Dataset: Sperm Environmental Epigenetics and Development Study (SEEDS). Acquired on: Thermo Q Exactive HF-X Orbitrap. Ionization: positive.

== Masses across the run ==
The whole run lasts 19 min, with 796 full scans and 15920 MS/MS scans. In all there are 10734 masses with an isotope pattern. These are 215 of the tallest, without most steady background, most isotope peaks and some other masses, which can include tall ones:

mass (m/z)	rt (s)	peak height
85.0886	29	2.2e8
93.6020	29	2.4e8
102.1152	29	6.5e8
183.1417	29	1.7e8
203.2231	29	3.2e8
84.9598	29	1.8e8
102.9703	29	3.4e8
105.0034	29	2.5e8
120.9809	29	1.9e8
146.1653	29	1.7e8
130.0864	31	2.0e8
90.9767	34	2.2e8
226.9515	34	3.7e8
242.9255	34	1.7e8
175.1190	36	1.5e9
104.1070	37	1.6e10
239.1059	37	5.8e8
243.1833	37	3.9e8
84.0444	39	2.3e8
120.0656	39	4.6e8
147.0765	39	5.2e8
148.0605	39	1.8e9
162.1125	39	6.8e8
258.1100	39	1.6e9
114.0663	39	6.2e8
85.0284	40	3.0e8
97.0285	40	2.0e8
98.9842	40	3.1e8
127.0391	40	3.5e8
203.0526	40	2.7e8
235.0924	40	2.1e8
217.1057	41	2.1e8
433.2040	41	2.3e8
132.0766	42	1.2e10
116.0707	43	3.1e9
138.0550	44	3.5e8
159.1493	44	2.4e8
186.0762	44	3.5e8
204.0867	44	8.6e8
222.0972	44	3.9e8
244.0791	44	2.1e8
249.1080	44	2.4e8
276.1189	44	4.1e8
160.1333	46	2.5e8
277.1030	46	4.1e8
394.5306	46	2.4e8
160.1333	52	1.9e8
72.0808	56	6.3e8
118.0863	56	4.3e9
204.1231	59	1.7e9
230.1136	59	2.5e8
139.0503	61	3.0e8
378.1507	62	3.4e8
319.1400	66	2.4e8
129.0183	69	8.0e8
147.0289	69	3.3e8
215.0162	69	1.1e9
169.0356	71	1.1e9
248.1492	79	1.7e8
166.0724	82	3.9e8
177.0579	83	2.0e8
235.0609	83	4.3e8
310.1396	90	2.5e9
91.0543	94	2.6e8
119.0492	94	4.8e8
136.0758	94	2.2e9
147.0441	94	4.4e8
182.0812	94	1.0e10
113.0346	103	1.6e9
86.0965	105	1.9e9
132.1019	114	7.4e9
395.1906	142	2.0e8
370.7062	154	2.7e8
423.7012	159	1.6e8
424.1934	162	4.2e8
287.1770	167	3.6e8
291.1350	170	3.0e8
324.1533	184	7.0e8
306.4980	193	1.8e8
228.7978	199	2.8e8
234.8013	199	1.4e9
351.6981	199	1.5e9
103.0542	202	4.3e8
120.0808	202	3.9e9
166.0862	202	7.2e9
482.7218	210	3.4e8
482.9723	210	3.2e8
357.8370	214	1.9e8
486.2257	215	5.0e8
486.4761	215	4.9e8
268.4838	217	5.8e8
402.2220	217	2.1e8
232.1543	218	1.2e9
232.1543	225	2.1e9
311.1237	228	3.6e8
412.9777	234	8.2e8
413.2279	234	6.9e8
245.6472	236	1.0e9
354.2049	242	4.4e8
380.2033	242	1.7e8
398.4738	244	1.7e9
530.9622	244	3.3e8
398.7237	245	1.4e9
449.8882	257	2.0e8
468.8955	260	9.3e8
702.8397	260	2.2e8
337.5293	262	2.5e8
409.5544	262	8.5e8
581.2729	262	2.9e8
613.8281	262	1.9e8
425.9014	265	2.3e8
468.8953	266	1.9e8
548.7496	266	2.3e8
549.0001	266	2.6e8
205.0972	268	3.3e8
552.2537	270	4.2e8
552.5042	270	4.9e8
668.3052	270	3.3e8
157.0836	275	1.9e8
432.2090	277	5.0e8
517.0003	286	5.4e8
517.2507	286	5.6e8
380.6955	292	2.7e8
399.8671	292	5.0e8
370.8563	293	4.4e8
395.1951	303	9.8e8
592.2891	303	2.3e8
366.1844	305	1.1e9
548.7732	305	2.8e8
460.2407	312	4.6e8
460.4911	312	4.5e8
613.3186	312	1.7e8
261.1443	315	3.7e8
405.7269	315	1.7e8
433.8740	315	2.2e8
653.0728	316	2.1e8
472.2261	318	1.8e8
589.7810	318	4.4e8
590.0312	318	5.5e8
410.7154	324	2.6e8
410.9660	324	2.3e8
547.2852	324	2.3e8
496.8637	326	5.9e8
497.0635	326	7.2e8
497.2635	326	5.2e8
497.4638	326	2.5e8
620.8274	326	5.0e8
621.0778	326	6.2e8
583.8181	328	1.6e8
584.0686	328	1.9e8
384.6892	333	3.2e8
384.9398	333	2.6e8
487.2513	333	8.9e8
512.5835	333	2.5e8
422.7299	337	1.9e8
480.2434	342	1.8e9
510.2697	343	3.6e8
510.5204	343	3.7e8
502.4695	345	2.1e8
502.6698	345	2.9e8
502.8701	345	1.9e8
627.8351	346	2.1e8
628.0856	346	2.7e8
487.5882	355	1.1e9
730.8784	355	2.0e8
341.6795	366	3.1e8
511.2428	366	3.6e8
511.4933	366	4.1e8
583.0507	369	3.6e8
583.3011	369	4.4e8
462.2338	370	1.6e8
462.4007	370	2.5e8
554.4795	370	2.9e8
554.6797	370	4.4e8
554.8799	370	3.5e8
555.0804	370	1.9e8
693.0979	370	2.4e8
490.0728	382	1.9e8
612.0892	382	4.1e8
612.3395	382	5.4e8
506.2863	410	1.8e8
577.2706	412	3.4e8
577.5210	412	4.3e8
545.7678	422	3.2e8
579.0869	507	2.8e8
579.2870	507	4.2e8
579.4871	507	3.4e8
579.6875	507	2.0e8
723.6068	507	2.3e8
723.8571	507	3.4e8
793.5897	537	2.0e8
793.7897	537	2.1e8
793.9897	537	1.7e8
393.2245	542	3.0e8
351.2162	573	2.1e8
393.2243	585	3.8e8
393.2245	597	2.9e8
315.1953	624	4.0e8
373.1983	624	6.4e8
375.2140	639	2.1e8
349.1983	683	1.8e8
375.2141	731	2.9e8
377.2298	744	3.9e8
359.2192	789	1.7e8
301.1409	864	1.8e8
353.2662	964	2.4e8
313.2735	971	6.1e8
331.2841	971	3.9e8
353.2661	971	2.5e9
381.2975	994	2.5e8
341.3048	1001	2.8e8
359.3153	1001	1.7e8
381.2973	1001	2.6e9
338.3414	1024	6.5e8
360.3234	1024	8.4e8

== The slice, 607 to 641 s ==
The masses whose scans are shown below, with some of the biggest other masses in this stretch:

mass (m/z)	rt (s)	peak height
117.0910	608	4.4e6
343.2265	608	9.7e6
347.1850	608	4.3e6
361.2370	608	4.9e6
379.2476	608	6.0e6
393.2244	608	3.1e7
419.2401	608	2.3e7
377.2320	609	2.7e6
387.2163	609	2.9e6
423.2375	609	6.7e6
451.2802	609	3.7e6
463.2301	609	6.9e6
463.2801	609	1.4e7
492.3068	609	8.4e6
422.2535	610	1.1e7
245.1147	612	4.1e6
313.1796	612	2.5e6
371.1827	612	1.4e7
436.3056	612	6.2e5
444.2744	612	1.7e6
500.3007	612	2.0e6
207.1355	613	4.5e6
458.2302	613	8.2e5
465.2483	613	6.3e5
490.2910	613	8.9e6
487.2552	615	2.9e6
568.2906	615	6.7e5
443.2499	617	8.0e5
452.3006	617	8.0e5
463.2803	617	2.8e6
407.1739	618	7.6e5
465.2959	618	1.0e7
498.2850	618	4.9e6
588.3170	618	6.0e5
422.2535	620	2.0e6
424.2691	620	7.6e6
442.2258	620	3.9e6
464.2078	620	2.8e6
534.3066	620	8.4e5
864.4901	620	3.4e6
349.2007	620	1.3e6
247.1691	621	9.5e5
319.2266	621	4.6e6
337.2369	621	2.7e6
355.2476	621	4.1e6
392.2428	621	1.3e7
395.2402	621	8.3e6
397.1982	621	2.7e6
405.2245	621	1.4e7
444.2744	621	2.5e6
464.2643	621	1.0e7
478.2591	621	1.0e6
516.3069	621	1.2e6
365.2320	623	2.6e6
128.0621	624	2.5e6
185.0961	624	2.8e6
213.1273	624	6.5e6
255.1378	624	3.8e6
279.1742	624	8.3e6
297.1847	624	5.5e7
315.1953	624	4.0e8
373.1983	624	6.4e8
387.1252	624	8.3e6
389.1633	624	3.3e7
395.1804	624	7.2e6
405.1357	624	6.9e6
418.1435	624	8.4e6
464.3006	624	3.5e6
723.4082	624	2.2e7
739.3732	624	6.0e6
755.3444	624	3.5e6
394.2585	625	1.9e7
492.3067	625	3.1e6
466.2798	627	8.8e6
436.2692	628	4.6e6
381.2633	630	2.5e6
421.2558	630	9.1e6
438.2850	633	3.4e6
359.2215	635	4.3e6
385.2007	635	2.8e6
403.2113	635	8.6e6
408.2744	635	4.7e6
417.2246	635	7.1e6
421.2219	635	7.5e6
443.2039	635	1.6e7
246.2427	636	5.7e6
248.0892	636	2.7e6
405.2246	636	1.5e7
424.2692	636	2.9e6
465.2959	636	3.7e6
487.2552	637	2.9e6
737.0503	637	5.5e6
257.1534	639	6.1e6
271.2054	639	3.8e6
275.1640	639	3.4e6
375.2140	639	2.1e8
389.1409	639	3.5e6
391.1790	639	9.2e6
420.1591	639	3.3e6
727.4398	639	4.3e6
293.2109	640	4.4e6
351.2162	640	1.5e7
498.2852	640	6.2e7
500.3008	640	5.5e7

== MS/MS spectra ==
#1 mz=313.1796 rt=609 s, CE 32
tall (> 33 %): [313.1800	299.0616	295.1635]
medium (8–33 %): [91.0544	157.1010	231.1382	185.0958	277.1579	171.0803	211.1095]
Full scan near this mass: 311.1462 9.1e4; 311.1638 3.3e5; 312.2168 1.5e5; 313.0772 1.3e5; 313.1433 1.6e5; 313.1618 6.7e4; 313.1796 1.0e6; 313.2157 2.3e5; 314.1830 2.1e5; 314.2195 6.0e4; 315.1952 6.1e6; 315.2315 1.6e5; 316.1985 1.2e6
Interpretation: Losses from the precursor: 2 H2O to 277.1579. By mass alone: 157.1010 C12H13+, 91.0544 C7H7+. Commonly read as 91.0544 (benzyl or tropylium), though other structures fit. No formula scored well. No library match.

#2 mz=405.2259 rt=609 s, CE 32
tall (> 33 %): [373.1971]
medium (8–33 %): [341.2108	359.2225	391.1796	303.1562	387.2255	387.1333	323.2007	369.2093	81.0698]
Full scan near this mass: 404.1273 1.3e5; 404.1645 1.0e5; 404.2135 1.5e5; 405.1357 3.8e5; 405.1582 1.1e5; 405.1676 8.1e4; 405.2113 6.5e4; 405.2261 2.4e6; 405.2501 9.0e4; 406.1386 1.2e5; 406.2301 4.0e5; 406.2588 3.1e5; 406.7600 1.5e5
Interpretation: Losses from the precursor: CH2O2 + H2O to 341.2108. By mass alone: 81.0698 C6H9+. No formula scored well. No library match.

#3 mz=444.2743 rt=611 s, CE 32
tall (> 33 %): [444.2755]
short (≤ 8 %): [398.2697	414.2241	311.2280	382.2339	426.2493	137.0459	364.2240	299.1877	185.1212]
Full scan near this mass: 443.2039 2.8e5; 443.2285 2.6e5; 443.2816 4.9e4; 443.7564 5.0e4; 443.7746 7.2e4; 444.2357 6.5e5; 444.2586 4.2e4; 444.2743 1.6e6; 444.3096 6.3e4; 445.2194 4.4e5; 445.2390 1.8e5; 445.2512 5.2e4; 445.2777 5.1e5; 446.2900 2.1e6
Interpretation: Best ion formula, uncertain: C26H38NO5+.
Ranked candidates for C26H37NO5 [M+H]+:
- CC(C)C1=CC23CCC4C(C)(C(=O)O)CCCC4(C)C2CC1C1C(=O)N(CCO)C(=O)C13 (14%)
- CC(=CCC1=C(O)C(NC(C(=O)O)C(C)C)=CC(=O)C1=O)CCC1(C)CCC=C(C)C1C (9%)
- C=C1C(C)CCCC1(C)CCC(C)=CCC1=C(O)C(NC(C(=O)O)C(C)C)=CC(=O)C1=O (6%)
- not listed (71%)
Assigned peaks:
- 444.2755: C26H38NO5+ (precursor)
- 398.2697: C25H36NO3+
- 364.2240: C21H32O5+•
- 299.1877: C19H25NO2+•

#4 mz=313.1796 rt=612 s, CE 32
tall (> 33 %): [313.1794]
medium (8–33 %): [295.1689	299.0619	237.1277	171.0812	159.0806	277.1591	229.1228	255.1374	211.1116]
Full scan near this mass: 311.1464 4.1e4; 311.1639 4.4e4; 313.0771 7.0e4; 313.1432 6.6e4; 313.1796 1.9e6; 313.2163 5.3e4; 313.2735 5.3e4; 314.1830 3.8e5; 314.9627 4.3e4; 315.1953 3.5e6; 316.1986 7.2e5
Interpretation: Losses from the precursor: H2O to 295.1689, 2 H2O to 277.1591. No formula scored well. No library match.

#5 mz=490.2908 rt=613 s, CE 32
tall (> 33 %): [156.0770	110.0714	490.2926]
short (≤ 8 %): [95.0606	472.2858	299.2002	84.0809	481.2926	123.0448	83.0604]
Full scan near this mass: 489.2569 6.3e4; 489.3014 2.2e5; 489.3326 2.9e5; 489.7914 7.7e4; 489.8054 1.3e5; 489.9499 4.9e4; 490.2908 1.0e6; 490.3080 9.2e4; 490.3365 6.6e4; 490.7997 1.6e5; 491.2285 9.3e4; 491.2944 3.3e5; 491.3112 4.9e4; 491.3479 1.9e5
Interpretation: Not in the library, but it fragments like His-CA (CC(CCC(=O)NC(Cc1c[nH]cn1)C(=O)O)C1CCC2C3C(O)CC4CC(O)CCC4(C)C3CC(O)C12C) offset by -56.0626 = -C4H8. Likely C26H39N3O6, observed as [M+H]+. The scaffold is a hypothesis.
Assigned peaks:
- 490.2926: C26H40N3O6+ (precursor)
- 156.0770: C6H10N3O2+
- 110.0714: C5H8N3+
- 95.0606: C5H7N2+
- 83.0604: C4H7N2+

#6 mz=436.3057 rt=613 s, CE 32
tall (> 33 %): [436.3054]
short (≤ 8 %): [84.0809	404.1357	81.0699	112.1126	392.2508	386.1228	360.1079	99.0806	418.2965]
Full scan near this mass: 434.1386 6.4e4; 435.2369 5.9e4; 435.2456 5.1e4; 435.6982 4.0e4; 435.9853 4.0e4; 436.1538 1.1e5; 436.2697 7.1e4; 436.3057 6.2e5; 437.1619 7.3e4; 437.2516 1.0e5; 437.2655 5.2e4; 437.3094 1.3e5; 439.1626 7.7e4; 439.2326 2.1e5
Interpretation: Best ion formula, uncertain: C25H42NO5+.

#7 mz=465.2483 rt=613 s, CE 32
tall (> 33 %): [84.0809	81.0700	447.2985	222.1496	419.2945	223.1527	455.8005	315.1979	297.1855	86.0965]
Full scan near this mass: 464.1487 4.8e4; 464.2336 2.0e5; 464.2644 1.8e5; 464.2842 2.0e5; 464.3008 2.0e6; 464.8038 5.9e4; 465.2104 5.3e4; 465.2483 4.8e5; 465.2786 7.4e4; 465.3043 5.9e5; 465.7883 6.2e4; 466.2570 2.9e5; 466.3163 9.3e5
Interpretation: By mass alone: 86.0965 C5H12N+, 84.0809 C5H10N+, 81.0700 C6H9+. Commonly read as 86.0965 (leucine or isoleucine immonium), 84.0809 (lysine or pipecolate immonium), though other structures fit. No formula scored well. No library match. The spectrum may be mixed.

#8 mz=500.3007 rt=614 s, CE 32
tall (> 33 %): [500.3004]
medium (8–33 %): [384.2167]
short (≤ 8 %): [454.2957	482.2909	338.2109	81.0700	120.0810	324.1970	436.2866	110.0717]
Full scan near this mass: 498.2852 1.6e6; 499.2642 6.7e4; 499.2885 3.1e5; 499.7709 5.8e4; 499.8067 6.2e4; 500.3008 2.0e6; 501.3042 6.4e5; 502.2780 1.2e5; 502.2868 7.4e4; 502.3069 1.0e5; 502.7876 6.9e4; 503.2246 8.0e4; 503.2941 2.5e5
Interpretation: Ion formula C29H42NO6+; adduct and structure open.
Assigned peaks:
- 500.3004: C29H42NO6+ (precursor)
- 482.2909: C29H40NO5+
- 454.2957: C28H40NO4+
- 436.2866: C28H38NO3+
- 384.2167: C23H30NO4+
- 338.2109: C22H28NO2+
- 324.1970: C21H26NO2+
- 120.0810: C8H10N+
- 81.0700: C6H9+

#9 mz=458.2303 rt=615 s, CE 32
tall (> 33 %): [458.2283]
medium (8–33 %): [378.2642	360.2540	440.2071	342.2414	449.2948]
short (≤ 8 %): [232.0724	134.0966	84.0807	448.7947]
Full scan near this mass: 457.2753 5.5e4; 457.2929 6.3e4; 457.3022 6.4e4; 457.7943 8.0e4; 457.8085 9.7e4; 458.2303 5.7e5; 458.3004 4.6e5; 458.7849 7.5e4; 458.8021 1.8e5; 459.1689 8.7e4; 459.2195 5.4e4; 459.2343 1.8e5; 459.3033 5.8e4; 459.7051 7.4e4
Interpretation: Losses from the precursor: HPO3 to 378.2642, H3PO4 to 360.2540. By mass alone: 134.0966 C9H12N+, 84.0807 C5H10N+. No formula scored well. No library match. The spectrum may be mixed.

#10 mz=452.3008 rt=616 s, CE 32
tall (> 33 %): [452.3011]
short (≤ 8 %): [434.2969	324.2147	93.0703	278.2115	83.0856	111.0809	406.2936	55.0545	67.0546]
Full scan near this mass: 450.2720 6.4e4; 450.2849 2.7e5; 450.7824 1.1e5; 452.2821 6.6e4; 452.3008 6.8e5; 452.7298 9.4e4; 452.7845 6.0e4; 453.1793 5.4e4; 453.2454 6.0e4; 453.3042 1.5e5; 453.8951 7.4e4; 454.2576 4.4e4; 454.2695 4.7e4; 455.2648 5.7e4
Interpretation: Ion formula C25H42NO6+; adduct and structure open.
Assigned peaks:
- 452.3011: C25H42NO6+ (precursor)
- 278.2115: C17H28NO2+
- 111.0809: C7H11O+
- 93.0703: C7H9+
- 83.0856: C6H11+
- 67.0546: C5H7+
- 55.0545: C4H7+

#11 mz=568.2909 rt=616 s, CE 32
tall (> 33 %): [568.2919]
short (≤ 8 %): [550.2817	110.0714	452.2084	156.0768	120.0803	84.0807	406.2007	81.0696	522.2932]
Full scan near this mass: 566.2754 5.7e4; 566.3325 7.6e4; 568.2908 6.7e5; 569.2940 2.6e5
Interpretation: Losses from the precursor: H2O to 550.2817. By mass alone: 156.0768 C6H10N3O2+, 120.0803 C8H10N+, 110.0714 C5H8N3+, 84.0807 C5H10N+, 81.0696 C6H9+. Commonly read as 120.0803 (phenylalanine immonium), 110.0714 (histidine immonium), 84.0807 (lysine or pipecolate immonium), though other structures fit. No formula scored well. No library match.

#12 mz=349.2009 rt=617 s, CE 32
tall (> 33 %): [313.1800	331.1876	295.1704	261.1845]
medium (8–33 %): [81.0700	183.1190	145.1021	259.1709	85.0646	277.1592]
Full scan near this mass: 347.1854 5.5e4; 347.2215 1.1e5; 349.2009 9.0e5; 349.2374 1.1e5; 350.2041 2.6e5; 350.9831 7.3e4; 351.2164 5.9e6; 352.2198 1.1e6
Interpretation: Ion formula C20H29O5+; adduct and structure open.
Assigned peaks:
- 313.1800: C20H25O3+
- 295.1704: C20H23O2+
- 277.1592: C20H21O+
- 261.1845: C17H25O2+
- 145.1021: C11H13+
- 85.0646: C5H9O+
- 81.0700: C6H9+

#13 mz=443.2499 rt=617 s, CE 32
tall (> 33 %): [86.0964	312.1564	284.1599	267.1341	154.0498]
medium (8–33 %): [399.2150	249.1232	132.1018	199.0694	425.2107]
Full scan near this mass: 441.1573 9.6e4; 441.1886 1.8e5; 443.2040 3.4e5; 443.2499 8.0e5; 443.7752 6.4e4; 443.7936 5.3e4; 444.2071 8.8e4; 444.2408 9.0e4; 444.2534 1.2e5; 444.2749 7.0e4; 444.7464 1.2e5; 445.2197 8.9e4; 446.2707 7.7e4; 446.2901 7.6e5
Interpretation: Best ion formula, uncertain: C20H35N4O7+.
Assigned peaks:
- 312.1564: C14H22N3O5+
- 284.1599: C13H22N3O4+
- 267.1341: C13H19N2O4+
- 249.1232: C13H17N2O3+
- 154.0498: C7H8NO3+
- 132.1018: C6H14NO2+
- 86.0964: C5H12N+

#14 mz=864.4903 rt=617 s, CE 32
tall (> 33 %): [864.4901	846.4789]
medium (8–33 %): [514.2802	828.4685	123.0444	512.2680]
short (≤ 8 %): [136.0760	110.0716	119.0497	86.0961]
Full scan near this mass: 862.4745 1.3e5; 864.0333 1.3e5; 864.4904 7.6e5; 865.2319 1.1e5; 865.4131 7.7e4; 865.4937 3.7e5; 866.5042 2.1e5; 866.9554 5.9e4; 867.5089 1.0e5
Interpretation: Losses from the precursor: H2O to 846.4789, 2 H2O to 828.4685. By mass alone: 136.0760 C8H10NO+, 123.0444 C7H7O2+, 110.0716 C5H8N3+, 86.0961 C5H12N+. Commonly read as 136.0760 (tyrosine immonium), 110.0716 (histidine immonium), 86.0961 (leucine or isoleucine immonium), though other structures fit. No formula scored well. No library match.

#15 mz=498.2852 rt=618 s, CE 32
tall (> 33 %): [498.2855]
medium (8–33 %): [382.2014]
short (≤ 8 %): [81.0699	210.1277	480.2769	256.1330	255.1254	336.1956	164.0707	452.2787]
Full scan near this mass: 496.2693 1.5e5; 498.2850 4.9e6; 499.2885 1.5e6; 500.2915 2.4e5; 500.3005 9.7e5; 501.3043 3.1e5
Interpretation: Ion formula C29H40NO6+; adduct and structure open.
Assigned peaks:
- 498.2855: C29H40NO6+ (precursor)
- 452.2787: C28H38NO4+
- 382.2014: C23H28NO4+
- 336.1956: C22H26NO2+
- 256.1330: C16H18NO2+
- 255.1254: C16H17NO2+•
- 210.1277: C15H16N+
- 164.0707: C9H10NO2+
- 81.0699: C6H9+

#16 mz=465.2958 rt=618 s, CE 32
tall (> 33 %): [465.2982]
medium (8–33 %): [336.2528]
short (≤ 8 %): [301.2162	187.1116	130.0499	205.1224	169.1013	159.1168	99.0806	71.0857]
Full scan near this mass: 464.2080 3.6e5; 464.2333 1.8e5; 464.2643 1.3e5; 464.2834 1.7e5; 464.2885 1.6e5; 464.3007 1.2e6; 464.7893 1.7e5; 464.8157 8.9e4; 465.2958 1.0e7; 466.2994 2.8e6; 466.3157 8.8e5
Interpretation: Best ion formula, uncertain: C25H41N2O6+.
Assigned peaks:
- 465.2982: C25H41N2O6+ (precursor)
- 336.2528: C20H34NO3+
- 301.2162: C20H29O2+
- 205.1224: C13H17O2+
- 187.1116: C13H15O+
- 169.1013: C13H13+
- 159.1168: C12H15+
- 130.0499: C5H8NO3+
- 99.0806: C6H11O+
- 71.0857: C5H11+

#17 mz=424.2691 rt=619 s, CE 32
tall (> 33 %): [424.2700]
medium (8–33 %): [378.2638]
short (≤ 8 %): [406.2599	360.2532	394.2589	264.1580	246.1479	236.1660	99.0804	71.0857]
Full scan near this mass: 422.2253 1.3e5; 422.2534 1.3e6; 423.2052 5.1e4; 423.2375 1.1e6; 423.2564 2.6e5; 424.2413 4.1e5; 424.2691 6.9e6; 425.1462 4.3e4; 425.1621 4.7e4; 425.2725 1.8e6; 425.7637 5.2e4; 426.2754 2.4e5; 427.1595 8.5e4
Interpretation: Ion formula C23H38NO6+; adduct and structure open.
Assigned peaks:
- 424.2700: C23H38NO6+ (precursor)
- 406.2599: C23H36NO5+
- 394.2589: C22H36NO5+
- 378.2638: C22H36NO4+
- 360.2532: C22H34NO3+
- 99.0804: C6H11O+
- 71.0857: C5H11+

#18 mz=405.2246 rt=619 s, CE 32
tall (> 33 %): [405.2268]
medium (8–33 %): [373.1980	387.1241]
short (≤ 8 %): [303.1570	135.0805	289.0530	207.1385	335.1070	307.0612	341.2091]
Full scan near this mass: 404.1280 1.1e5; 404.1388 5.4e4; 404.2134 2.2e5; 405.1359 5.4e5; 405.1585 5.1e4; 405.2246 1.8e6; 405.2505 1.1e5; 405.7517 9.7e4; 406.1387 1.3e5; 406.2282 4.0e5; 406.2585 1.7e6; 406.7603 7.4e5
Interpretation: Best ion formula, uncertain: C21H34NaO6+.
Assigned peaks:
- 405.2268: C21H34NaO6+ (precursor)
- 373.1980: C20H30NaO5+
- 341.2091: C20H30NaO3+
- 303.1570: C16H24NaO4+
- 207.1385: C13H19O2+
- 135.0805: C9H11O+

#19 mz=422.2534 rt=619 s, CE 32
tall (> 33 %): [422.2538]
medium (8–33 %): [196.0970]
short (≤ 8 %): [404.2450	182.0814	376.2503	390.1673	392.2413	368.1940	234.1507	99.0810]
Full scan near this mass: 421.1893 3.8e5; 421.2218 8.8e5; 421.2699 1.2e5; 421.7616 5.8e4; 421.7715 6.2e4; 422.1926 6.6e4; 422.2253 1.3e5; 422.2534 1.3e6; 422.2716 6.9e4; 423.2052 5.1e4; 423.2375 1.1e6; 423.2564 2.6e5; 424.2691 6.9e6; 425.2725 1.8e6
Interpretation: Ion formula C23H36NO6+; adduct and structure open.
Assigned peaks:
- 422.2538: C23H36NO6+ (precursor)
- 404.2450: C23H34NO5+
- 196.0970: C10H14NO3+
- 182.0814: C9H12NO3+
- 99.0810: C6H11O+

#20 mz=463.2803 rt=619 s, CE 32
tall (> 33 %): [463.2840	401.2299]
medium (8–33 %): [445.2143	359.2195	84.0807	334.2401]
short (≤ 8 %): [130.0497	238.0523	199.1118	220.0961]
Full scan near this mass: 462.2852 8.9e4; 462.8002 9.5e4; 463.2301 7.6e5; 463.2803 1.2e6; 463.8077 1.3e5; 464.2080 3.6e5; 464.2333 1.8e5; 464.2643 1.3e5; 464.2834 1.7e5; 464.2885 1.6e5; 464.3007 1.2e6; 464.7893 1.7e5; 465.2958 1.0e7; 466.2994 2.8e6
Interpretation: By mass alone: 130.0497 C5H8NO3+, 84.0807 C5H10N+. Commonly read as 84.0807 (lysine or pipecolate immonium), though other structures fit. No formula scored well. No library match.

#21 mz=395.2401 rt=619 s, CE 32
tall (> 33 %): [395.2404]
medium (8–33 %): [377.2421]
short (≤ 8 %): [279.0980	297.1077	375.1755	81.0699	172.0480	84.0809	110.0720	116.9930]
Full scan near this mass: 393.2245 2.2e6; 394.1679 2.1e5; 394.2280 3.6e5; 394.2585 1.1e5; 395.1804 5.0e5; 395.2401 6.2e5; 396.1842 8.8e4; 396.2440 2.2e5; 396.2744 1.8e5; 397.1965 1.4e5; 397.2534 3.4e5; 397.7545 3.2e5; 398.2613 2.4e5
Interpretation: By mass alone: 84.0809 C5H10N+, 81.0699 C6H9+. No formula scored well. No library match.

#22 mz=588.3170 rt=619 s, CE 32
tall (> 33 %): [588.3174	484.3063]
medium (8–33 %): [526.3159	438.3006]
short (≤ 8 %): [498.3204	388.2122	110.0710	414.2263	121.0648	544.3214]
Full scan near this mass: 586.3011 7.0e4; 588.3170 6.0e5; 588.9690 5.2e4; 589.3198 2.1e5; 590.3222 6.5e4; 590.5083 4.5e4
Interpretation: Level 4: C32H46NO9+.
Assigned peaks:
- 588.3174: C32H46NO9+ (precursor)
- 526.3159: C31H44NO6+
- 498.3204: C30H44NO5+
- 484.3063: C29H42NO5+
- 438.3006: C28H40NO3+
- 414.2263: C21H34O8+•
- 388.2122: C22H30NO5+
- 121.0648: C8H9O+

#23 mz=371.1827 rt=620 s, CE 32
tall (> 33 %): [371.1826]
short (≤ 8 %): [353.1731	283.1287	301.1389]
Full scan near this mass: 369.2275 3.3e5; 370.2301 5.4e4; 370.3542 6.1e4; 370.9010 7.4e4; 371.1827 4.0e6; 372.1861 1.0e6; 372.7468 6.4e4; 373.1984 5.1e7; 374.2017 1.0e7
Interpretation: C20H28NaO5+; most likely C20H28O5 as [M+Na]+. No structure assigned.
Ranked candidates for C20H28O5 [M+Na]+:
- Isocohumulone, CC(C)=CCC(=O)C1(O)C(O)=C(C(=O)C(C)C)C(=O)C1CC=C(C)C (25%)
- C=C(C)C1CC2(O)C(CC3C(=O)C(C(=O)C(C)C)=C(O)C32O)C1(C)C (13%)
- not listed (62%)
Assigned peaks:
- 371.1826: C20H28NaO5+ (precursor)
- 353.1731: C20H26NaO4+

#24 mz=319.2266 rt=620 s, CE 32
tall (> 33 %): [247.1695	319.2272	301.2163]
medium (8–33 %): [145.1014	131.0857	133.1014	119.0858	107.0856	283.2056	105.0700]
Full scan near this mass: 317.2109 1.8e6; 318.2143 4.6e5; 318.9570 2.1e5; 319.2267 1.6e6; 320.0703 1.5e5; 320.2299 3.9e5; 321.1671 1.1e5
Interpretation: Ion formula C20H31O3+; adduct and structure open.
Assigned peaks:
- 319.2272: C20H31O3+ (precursor)
- 301.2163: C20H29O2+
- 283.2056: C20H27O+
- 247.1695: C16H23O2+
- 145.1014: C11H13+
- 133.1014: C10H13+
- 131.0857: C10H11+
- 119.0858: C9H11+
- 107.0856: C8H11+
- 105.0700: C8H9+

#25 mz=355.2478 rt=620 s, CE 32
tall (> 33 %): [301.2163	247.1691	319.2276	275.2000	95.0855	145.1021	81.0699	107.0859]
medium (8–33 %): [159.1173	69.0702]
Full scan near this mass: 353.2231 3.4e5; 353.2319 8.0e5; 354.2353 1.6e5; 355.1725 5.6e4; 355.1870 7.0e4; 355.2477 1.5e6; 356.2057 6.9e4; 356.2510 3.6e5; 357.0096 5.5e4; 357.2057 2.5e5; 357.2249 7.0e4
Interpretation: Ion formula C20H35O5+; adduct and structure open.
Ranked candidates for C20H34O5 [M+H]+:
- CC1CCC2(CO)C(C(=O)O)=CCCC2C1(C)CCC(CO)CCO (6%)
- dinoprost, CCCCCC(O)C=CC1C(O)CC(O)C1CC=CCCCC(=O)O (5%)
- not listed (89%)
Assigned peaks:
- 319.2276: C20H31O3+
- 301.2163: C20H29O2+
- 275.2000: C18H27O2+
- 159.1173: C12H15+
- 145.1021: C11H13+
- 107.0859: C8H11+
- 95.0855: C7H11+
- 81.0699: C6H9+
- 69.0702: C5H9+

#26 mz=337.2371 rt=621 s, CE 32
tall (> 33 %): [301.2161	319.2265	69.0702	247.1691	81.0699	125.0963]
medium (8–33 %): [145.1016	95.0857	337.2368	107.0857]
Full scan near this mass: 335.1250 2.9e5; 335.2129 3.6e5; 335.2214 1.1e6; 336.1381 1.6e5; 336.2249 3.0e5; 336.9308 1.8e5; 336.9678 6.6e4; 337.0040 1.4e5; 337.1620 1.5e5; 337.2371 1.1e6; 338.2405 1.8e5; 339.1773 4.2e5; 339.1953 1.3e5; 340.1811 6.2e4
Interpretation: Ion formula C20H33O4+; adduct and structure open.
Assigned peaks:
- 337.2368: C20H33O4+ (precursor)
- 319.2265: C20H31O3+
- 301.2161: C20H29O2+
- 247.1691: C16H23O2+
- 145.1016: C11H13+
- 125.0963: C8H13O+
- 107.0857: C8H11+
- 95.0857: C7H11+
- 81.0699: C6H9+
- 69.0702: C5H9+

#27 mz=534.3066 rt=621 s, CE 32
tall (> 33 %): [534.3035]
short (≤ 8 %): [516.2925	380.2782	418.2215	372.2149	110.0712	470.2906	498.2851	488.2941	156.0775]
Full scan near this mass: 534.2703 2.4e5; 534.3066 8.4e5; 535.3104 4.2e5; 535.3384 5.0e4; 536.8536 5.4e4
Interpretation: Losses from the precursor: 2 H2O to 498.2851, CH2O2 + H2O to 470.2906. By mass alone: 110.0712 C5H8N3+. Commonly read as 110.0712 (histidine immonium), though other structures fit. No formula scored well. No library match.

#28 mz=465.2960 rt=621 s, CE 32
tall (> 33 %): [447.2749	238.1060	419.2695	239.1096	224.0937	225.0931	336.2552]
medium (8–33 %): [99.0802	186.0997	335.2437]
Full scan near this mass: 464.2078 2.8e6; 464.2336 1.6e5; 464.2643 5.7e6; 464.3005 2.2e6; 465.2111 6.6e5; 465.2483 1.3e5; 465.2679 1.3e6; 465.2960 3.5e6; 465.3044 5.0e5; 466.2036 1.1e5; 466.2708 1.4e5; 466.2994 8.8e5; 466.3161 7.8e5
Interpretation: Best ion formula, uncertain: C25H41N2O6+. A better scan would help confirm this.

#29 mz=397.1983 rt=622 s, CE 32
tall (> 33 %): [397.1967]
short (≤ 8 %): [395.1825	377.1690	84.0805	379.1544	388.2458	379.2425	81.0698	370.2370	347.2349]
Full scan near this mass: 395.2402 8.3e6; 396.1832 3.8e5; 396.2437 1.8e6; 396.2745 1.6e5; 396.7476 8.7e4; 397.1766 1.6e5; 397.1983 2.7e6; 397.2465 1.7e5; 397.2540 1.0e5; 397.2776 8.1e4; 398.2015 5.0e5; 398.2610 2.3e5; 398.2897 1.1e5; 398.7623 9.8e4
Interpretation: By mass alone: 84.0805 C5H10N+, 81.0698 C6H9+. Commonly read as 84.0805 (lysine or pipecolate immonium), though other structures fit. No formula scored well. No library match.

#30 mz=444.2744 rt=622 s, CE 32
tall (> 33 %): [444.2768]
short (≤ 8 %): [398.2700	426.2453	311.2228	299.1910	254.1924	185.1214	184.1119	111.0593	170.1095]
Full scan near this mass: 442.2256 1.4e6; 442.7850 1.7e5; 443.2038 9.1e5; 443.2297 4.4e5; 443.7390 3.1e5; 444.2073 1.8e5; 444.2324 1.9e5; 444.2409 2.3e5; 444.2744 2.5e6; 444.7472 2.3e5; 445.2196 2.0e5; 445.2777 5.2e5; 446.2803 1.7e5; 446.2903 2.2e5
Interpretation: Losses from the precursor: CH2O2 to 398.2700. No formula scored well. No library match.

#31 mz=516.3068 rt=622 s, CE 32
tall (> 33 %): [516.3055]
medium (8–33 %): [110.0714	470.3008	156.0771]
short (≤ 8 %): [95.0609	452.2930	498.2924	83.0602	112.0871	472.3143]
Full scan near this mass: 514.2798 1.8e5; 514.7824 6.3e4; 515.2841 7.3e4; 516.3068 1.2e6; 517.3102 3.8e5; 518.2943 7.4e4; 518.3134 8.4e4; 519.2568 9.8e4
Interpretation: Losses from the precursor: CH2O2 to 470.3008. Ranked ion formulas (unconfirmed): C28H42N3O6+, score 0.84. If right, neutral C28H41N3O6, [M+H]+. Under C28H42N3O6+: fragment formulas: 470.3008 C27H40N3O4+, 156.0771 C6H10N3O2+, 112.0871 C5H10N3+, 110.0714 C5H8N3+, 95.0609 C5H7N2+, 83.0602 C4H7N2+. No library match. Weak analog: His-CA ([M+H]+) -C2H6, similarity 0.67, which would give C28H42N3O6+.

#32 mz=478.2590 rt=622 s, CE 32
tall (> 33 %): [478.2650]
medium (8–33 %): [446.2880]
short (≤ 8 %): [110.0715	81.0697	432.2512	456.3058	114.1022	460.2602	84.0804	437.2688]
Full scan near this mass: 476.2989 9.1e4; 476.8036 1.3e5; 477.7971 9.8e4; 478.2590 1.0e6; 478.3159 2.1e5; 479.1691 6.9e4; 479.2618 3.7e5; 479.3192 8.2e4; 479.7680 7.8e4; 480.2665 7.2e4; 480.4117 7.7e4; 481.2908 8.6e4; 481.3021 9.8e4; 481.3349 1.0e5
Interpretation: By mass alone: 114.1022 C5H12N3+, 110.0715 C5H8N3+, 84.0804 C5H10N+, 81.0697 C6H9+. Commonly read as 110.0715 (histidine immonium), 84.0804 (lysine or pipecolate immonium), though other structures fit. No formula scored well. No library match.

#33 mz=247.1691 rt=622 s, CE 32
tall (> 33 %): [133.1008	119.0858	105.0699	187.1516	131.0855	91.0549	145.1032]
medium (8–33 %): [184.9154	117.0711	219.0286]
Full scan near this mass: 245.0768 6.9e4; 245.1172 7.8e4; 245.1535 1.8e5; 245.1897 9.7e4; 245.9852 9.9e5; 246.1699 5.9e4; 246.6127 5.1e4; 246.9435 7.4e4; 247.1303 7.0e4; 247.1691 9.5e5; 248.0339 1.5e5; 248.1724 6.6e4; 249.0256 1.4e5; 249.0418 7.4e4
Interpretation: Ranked ion formulas (unconfirmed): C16H23O2+, score 0.59. Under C16H23O2+: assigned product ions: 133.1008 C10H13+, 131.0855 C10H11+, 119.0858 C9H11+, 105.0699 C8H9+, 91.0549 C7H7+. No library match.

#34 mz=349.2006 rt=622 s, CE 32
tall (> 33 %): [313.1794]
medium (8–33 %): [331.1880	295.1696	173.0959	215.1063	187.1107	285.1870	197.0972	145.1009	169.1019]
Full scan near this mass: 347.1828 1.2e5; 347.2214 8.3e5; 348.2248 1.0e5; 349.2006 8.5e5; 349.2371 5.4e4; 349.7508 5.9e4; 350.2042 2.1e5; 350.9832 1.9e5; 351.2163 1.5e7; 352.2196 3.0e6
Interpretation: Ion formula C20H29O5+; adduct and structure open. A better scan would help confirm this.
Assigned peaks:
- 313.1794: C20H25O3+
- 295.1696: C20H23O2+
- 215.1063: C14H15O2+
- 173.0959: C12H13O+
- 169.1019: C13H13+
- 145.1009: C11H13+

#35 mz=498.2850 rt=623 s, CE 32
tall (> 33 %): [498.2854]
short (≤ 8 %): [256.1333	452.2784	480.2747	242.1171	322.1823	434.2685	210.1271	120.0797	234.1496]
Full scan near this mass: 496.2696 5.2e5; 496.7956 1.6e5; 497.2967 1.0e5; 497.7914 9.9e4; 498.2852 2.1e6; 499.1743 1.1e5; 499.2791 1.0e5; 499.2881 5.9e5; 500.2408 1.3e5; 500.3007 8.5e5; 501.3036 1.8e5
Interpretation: C29H40NO6+; most likely C29H39NO6 as [M+H]+. No structure assigned.
Assigned peaks:
- 498.2854: C29H40NO6+ (precursor)
- 480.2747: C29H38NO5+
- 452.2784: C28H38NO4+
- 434.2685: C28H36NO3+
- 256.1333: C16H18NO2+
- 242.1171: C15H16NO2+
- 234.1496: C14H20NO2+
- 210.1271: C15H16N+

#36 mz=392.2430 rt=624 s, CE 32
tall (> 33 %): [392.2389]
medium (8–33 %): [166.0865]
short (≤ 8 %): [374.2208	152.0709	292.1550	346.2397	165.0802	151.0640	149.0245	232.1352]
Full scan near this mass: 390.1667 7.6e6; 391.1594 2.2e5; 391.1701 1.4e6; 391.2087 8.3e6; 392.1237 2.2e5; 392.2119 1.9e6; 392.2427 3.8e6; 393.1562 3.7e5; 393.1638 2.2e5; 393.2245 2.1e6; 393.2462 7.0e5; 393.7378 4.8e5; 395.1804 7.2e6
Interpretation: By mass alone: 166.0865 C9H12NO2+, 152.0709 C8H10NO2+. No formula scored well. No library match.

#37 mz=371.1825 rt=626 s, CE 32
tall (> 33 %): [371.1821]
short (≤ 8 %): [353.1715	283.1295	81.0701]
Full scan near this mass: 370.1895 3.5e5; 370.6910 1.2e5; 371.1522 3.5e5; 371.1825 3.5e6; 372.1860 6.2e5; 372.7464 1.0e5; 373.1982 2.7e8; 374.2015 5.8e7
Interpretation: C20H28NaO5+; most likely C20H28O5 as [M+Na]+. No structure assigned.
Ranked candidates for C20H28O5 [M+Na]+:
- Isocohumulone, CC(C)=CCC(=O)C1(O)C(O)=C(C(=O)C(C)C)C(=O)C1CC=C(C)C (12%)
- Elisapterosin A, CC1CC2C3C(C)(C)OC4(O)C(=O)C5(O)C(C)CCC1C25C(=O)C34C (4%)
- not listed (84%)
Assigned peaks:
- 371.1821: C20H28NaO5+ (precursor)
- 353.1715: C20H26NaO4+
- 81.0701: C6H9+

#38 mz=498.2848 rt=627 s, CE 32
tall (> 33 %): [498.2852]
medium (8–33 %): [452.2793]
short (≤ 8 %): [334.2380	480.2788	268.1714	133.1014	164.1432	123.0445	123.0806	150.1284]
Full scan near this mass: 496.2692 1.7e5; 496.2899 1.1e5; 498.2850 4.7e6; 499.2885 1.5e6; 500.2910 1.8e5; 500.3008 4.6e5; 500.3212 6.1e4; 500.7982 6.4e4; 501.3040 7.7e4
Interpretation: Ion formula C29H40NO6+; adduct and structure open.
Assigned peaks:
- 498.2852: C29H40NO6+ (precursor)
- 452.2793: C28H38NO4+
- 334.2380: C20H32NO3+
- 164.1432: C11H18N+
- 150.1284: C10H16N+
- 133.1014: C10H13+
- 123.0806: C8H11O+
- 123.0445: C7H7O2+

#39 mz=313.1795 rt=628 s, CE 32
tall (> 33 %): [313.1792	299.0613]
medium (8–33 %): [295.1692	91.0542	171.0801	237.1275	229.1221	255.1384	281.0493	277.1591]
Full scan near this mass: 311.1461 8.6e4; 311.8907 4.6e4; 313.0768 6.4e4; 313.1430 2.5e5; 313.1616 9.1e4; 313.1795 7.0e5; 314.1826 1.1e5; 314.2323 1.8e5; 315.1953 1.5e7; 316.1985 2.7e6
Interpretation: Losses from the precursor: H2O to 295.1692, 2 H2O to 277.1591. By mass alone: 91.0542 C7H7+. Commonly read as 91.0542 (benzyl or tropylium), though other structures fit. No formula scored well. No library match.

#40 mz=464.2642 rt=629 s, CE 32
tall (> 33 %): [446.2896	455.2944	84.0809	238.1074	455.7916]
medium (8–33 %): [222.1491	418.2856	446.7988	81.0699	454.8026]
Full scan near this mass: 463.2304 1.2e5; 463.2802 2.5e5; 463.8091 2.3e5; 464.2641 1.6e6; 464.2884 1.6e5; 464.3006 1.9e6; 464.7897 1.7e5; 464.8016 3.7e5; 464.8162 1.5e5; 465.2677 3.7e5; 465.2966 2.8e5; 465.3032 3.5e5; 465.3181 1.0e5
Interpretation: Best ion formula, uncertain: C25H38NO7+. A better scan would help confirm this. The spectrum may be mixed.

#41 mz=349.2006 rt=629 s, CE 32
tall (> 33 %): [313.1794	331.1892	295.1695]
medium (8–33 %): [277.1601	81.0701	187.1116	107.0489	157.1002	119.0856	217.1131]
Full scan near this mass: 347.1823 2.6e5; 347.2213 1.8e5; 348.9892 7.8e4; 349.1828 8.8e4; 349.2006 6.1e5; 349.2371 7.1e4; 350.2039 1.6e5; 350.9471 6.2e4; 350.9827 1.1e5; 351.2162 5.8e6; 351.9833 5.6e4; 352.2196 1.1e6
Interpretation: Losses from the precursor: H2O to 331.1892, 2 H2O to 313.1794, 3 H2O to 295.1695. By mass alone: 119.0856 C9H11+, 107.0489 C7H7O+, 81.0701 C6H9+. No formula scored well. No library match.

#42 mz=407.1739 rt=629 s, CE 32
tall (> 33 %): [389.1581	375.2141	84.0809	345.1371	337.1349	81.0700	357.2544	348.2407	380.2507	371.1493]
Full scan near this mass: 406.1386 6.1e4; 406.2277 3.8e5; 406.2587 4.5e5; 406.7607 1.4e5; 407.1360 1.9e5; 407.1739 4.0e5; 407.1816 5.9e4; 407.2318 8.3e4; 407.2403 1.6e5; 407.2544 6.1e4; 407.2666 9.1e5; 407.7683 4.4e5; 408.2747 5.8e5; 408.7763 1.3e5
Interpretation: By mass alone: 84.0809 C5H10N+, 81.0700 C6H9+. Commonly read as 84.0809 (lysine or pipecolate immonium), though other structures fit. No formula scored well. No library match. The spectrum may be mixed.

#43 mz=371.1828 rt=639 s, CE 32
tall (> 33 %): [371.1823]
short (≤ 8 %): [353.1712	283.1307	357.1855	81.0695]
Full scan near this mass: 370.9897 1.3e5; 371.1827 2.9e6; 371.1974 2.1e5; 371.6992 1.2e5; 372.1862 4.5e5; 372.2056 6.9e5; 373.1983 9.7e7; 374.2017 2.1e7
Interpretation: C20H28NaO5+; most likely C20H28O5 as [M+Na]+. No structure assigned.

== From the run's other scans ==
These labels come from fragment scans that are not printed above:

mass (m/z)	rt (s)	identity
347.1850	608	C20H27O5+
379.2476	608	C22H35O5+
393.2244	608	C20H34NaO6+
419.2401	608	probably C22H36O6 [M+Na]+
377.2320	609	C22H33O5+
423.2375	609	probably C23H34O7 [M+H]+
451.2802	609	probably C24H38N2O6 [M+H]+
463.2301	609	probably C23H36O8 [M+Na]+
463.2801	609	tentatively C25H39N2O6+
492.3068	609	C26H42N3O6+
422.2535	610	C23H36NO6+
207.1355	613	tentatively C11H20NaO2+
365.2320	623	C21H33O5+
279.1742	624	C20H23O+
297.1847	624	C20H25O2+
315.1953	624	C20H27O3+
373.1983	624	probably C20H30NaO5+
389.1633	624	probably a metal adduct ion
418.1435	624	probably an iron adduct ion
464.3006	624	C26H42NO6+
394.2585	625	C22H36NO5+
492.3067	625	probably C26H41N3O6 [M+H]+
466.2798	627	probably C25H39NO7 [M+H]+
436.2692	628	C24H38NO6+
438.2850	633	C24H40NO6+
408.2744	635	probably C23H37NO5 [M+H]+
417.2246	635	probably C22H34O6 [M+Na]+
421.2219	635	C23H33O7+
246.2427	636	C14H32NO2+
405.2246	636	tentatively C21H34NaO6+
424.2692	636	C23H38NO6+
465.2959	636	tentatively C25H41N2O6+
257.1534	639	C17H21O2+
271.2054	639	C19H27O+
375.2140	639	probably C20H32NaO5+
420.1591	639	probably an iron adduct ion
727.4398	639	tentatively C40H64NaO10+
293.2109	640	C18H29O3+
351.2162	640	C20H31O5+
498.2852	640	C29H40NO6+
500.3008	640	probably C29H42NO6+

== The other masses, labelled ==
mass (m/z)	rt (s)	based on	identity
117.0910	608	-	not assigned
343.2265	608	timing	probably [M+H-2H2O]+ of the molecule that gives 379.2476 (C22H34O5)
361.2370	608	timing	probably [M+H-H2O]+ of the molecule that gives 379.2476 (C22H34O5)
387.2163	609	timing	probably [M+H-2H2O]+ of the molecule that gives 423.2375 (C23H34O7)
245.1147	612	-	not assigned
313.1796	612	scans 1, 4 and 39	not assigned
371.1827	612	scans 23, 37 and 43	probably C20H28O5 [M+Na]+
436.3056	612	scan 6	tentatively C25H42NO5+
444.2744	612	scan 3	tentatively C26H38NO5+
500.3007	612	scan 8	C29H42NO6+
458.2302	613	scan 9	not assigned
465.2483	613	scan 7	not assigned
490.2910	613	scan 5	probably C26H39N3O6 [M+H]+
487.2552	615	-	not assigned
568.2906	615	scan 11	not assigned
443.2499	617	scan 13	tentatively C20H35N4O7+
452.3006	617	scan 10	C25H42NO6+
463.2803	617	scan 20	not assigned
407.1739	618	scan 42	not assigned
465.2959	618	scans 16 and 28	tentatively C25H41N2O6+
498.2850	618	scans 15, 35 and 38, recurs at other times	probably C29H39NO6 [M+H]+ (perhaps background, or a peak's tail)
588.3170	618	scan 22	C32H46NO9+
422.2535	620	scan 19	C23H36NO6+
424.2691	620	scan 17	C23H38NO6+
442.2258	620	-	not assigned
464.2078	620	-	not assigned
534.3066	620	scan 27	not assigned
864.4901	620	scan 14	not assigned
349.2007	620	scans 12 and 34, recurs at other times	C20H29O5+ (perhaps background, or a peak's tail)
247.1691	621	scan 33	not assigned
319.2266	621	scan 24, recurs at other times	C20H31O3+ (perhaps background, or a peak's tail)
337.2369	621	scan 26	C20H33O4+
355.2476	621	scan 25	C20H35O5+
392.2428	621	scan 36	not assigned
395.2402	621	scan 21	not assigned
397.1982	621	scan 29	not assigned
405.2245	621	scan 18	tentatively C21H34NaO6+
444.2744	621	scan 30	not assigned
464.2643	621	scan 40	tentatively C25H38NO7+ (the spectrum may be mixed)
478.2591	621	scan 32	not assigned
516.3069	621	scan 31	not assigned
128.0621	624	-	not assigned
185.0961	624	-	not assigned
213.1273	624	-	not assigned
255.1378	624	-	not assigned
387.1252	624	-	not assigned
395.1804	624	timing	probably [M+2Na-H]+ of the molecule that gives 373.1983 (C20H30O5)
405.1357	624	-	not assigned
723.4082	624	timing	probably [2M+Na]+ of the molecule that gives 373.1983 (C20H30O5)
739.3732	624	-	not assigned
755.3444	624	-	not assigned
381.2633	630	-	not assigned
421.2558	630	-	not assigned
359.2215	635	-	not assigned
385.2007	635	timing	probably [M+H-2H2O]+ of the molecule that gives 421.2219 (C23H32O7)
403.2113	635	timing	probably [M+H-H2O]+ of the molecule that gives 421.2219 (C23H32O7)
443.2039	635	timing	probably [M+Na]+ of the molecule that gives 421.2219 (C23H32O7)
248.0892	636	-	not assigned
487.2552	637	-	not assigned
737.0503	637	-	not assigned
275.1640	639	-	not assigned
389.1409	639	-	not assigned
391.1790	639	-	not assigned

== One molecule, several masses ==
- At 608 s, 3 masses probably come from one molecule, C22H34O5: 379.2476 [M+H]+, 361.2370 [M+H-H2O]+ and 343.2265 [M+H-2H2O]+.
- At 609 s, 2 masses probably come from one molecule, C23H34O7: 423.2375 [M+H]+ and 387.2163 [M+H-2H2O]+.
- At 624 s, 3 masses probably come from one molecule, C20H30O5: 373.1983 [M+Na]+, 395.1804 [M+2Na-H]+ and 723.4082 [2M+Na]+.
- At 635 s, 4 masses probably come from one molecule, C23H32O7: 421.2219 [M+H]+, 443.2039 [M+Na]+, 403.2113 [M+H-H2O]+ and 385.2007 [M+H-2H2O]+.